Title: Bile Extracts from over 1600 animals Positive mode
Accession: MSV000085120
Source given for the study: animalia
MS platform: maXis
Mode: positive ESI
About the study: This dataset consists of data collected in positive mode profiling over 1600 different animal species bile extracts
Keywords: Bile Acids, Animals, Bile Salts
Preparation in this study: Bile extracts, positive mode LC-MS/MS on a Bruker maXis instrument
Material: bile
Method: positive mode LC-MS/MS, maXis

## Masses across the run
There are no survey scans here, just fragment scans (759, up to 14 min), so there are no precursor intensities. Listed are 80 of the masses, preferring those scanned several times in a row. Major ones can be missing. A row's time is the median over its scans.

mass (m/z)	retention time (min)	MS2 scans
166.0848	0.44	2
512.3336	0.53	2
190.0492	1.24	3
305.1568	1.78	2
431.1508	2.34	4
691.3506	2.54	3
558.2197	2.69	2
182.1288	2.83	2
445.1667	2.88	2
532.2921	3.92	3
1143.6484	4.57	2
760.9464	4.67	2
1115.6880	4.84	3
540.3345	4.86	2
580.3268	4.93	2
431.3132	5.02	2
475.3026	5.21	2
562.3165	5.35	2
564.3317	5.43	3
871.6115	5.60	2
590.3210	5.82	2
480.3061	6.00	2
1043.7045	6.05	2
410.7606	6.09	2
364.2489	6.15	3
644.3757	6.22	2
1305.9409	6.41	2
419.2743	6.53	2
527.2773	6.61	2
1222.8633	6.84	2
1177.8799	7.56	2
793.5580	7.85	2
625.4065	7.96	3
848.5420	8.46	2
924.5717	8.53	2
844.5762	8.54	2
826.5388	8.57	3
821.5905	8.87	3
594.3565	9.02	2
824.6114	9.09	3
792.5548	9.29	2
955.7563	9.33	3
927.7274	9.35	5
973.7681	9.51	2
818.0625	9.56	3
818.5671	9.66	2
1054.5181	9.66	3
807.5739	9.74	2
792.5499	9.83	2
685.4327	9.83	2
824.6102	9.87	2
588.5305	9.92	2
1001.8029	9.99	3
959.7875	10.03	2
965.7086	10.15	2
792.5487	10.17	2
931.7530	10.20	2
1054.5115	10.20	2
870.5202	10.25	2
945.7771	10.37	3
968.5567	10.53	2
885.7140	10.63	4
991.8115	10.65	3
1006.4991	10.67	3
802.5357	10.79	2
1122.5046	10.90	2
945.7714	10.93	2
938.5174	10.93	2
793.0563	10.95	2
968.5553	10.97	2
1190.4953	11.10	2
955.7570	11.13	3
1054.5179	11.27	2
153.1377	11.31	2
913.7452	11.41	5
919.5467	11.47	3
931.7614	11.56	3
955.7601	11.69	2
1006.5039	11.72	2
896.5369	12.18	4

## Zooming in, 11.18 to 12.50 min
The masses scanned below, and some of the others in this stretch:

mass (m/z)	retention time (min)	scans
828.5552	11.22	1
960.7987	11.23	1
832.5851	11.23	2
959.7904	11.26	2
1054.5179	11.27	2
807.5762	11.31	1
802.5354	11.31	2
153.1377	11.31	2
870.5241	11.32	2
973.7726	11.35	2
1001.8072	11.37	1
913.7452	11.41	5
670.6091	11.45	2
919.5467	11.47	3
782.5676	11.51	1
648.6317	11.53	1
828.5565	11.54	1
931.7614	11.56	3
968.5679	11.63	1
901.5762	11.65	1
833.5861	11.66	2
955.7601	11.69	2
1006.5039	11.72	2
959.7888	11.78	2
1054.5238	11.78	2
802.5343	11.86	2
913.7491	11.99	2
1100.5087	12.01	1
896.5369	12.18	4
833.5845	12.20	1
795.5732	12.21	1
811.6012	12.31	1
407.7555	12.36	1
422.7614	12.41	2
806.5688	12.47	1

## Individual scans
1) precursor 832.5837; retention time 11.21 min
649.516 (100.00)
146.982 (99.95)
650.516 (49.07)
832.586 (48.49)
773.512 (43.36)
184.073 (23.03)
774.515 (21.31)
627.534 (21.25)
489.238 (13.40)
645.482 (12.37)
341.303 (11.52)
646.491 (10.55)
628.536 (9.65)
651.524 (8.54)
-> Best ion formula, uncertain: C46H84NNaO8P+. (p = 0.77).
Peak assignments:
146.982 C2H5NaO4P+
341.303 C21H41O3+
489.238 C25H39NaO6P+
773.512 C43H75NaO8P+ loss of C3H9N
832.586 precursor

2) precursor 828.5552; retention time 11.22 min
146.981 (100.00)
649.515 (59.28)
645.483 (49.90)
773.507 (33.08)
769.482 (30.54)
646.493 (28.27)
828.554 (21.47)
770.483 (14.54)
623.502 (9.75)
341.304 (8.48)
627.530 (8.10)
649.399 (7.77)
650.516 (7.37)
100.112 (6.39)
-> Best ion formula, uncertain: C46H80NNaO8P+. (p = 0.53).
Peak assignments:
100.112 C6H14N+
146.981 C2H5NaO4P+
341.304 C21H41O3+
769.482 C43H71NaO8P+ loss of C3H9N
828.554 precursor

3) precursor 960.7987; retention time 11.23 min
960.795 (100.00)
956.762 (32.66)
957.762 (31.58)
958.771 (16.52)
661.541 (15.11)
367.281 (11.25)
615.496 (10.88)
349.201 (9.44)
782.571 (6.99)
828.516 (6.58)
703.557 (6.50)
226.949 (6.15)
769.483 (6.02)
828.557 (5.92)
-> Best ion formula, uncertain: C62H106NO6+.

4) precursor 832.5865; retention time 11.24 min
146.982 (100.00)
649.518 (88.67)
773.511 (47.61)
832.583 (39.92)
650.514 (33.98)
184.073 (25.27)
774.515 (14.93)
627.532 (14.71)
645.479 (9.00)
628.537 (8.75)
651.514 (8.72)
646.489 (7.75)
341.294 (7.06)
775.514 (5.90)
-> Best ion formula, uncertain: C46H84NNaO8P+. (p = 0.77).
Peak assignments:
146.982 C2H5NaO4P+
628.537 C35H76NNaO4P+
773.511 C43H75NaO8P+ loss of C3H9N
832.583 precursor

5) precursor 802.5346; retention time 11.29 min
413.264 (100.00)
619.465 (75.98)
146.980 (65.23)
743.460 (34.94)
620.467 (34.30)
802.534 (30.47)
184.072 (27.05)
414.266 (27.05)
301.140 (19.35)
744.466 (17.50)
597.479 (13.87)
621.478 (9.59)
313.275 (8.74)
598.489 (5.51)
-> [M+Na]+ of PC 36:5, C44H78NO8P. (p = 0.90).
Peak assignments:
146.980 C2H5NaO4P+
598.489 C33H70NNaO4P+
743.460 C41H69NaO8P+ loss of C3H9N
744.466 C41H70NaO8P+•
802.534 precursor

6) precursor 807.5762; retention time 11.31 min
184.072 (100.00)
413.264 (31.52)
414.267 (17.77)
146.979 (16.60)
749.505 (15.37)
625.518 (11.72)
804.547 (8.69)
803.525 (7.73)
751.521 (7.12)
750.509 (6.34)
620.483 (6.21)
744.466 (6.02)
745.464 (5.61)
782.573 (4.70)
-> Best ion formula, uncertain: C46H81NO8P+. What was isolated is the M+1 isotope of that ion. (p = 0.50)

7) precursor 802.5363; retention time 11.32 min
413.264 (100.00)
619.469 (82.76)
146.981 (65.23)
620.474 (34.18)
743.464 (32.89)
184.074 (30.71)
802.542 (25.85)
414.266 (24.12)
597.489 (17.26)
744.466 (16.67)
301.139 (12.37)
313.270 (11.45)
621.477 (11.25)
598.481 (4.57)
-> Likely the lipid PC 36:5 (C44H78NO8P, [M+Na]+). (p = 0.89).
Peak assignments:
146.981 C2H5NaO4P+
597.489 C39H65O4+
743.464 C41H69NaO8P+ loss of C3H9N
744.466 C41H70NaO8P+•
802.542 precursor

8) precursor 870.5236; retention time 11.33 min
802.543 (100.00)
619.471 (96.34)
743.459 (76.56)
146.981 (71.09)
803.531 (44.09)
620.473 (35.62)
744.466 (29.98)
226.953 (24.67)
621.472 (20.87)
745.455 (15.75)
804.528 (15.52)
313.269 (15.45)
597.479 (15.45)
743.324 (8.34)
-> Best ion formula, uncertain: C47H78NNaO10P+. Another ion of the same compound would help confirm this.

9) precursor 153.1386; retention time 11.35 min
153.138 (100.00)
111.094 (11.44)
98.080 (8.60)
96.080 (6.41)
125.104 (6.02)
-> Best ion formula, uncertain: C9H17N2+. This scan alone may not settle the call.

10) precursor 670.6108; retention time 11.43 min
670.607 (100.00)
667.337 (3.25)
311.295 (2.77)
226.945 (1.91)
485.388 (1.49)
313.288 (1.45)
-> Likely inorganic or metal-containing ion. This scan alone may not settle the call. (p = 0.77)

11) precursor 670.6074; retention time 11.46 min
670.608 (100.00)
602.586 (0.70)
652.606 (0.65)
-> Tentatively the lipid Cer 42:2;O2 (C42H81NO3, [M+Na]+). Another ion of the same compound would help confirm this. (p = 0.57)

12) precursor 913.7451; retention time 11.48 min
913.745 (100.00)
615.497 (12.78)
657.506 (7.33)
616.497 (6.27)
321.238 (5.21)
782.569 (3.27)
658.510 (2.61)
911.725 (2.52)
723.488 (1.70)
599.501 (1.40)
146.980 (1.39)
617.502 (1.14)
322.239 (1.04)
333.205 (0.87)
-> Best ion formula, uncertain: C55H102NaO8+.
Peak assignments:
321.238 C18H34NaO3+
657.506 C39H70NaO6+
913.745 precursor

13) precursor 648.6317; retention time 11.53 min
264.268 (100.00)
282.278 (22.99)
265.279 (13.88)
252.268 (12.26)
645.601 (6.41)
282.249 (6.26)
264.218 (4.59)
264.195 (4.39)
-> Appears at about the same time as scan 11, and the two masses fit one molecule, C42H81NO3, as [M+Na]+ there and [M+H]+ here. So this ion is probably C42H82NO3+.
Peak assignments:
252.268 C17H34N+
264.195 C16H26NO2+
264.268 C18H34N+
282.278 C18H36NO+

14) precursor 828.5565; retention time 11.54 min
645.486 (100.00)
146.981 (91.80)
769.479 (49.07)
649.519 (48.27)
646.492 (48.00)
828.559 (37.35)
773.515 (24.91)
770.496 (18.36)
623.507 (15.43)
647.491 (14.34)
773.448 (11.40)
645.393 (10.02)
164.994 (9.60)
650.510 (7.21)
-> Best ion formula, uncertain: C46H80NNaO8P+. (p = 0.53).
Peak assignments:
146.981 C2H5NaO4P+
769.479 C43H71NaO8P+ loss of C3H9N
773.515 C45H74O8P+
828.559 precursor

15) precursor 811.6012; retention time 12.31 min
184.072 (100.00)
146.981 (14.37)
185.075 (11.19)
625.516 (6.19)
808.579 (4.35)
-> Likely the lipid PC 38:4 (C46H84NO8P, [M+H]+). What was isolated is the M+1 isotope of that ion. (p = 0.80)

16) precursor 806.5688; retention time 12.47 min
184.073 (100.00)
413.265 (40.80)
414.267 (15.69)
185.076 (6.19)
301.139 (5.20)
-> Level 3: PC 38:6 | C46H80NO8P | [M+H]+.
Peak assignments:
301.139 C11H26O7P+
413.265 C19H42O7P+

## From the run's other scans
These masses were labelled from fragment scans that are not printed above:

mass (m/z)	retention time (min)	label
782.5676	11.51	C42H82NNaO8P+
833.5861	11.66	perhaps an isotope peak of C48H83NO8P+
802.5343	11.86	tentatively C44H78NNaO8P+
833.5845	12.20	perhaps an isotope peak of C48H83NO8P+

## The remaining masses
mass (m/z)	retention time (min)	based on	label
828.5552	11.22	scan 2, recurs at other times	tentatively C46H80NNaO8P+ (perhaps background, or a peak's tail)
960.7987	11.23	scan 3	tentatively C62H106NO6+
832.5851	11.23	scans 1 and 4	tentatively C46H84NNaO8P+
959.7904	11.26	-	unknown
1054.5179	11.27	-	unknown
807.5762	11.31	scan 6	perhaps an isotope peak of C46H81NO8P+
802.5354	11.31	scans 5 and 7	PC 36:5, C44H78NO8P [M+Na]+
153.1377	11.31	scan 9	tentatively C9H17N2+
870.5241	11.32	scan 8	tentatively C47H78NNaO10P+
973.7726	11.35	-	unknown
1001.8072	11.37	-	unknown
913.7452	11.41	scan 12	tentatively C55H102NaO8+
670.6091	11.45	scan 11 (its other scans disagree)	tentatively Cer 42:2;O2, C42H81NO3 [M+Na]+
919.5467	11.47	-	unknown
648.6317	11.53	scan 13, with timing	probably [M+H]+ of the molecule that gives 670.6091 (tentatively Cer 42:2;O2)
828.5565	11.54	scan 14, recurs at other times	tentatively C46H80NNaO8P+ (perhaps background, or a peak's tail)
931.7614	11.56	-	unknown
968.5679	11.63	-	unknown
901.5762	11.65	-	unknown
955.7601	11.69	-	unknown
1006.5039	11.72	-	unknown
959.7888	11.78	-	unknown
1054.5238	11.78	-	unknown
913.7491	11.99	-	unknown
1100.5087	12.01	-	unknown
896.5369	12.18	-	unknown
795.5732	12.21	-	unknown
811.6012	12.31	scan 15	perhaps an isotope peak of C46H85NO8P+
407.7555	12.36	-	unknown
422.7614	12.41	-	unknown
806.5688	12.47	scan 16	PC 38:6, C46H80NO8P [M+H]+

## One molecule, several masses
- At 11.45 min, 2 masses probably come from one molecule, tentatively Cer 42:2;O2 (C42H81NO3): 670.6091 [M+Na]+ and 648.6317 [M+H]+.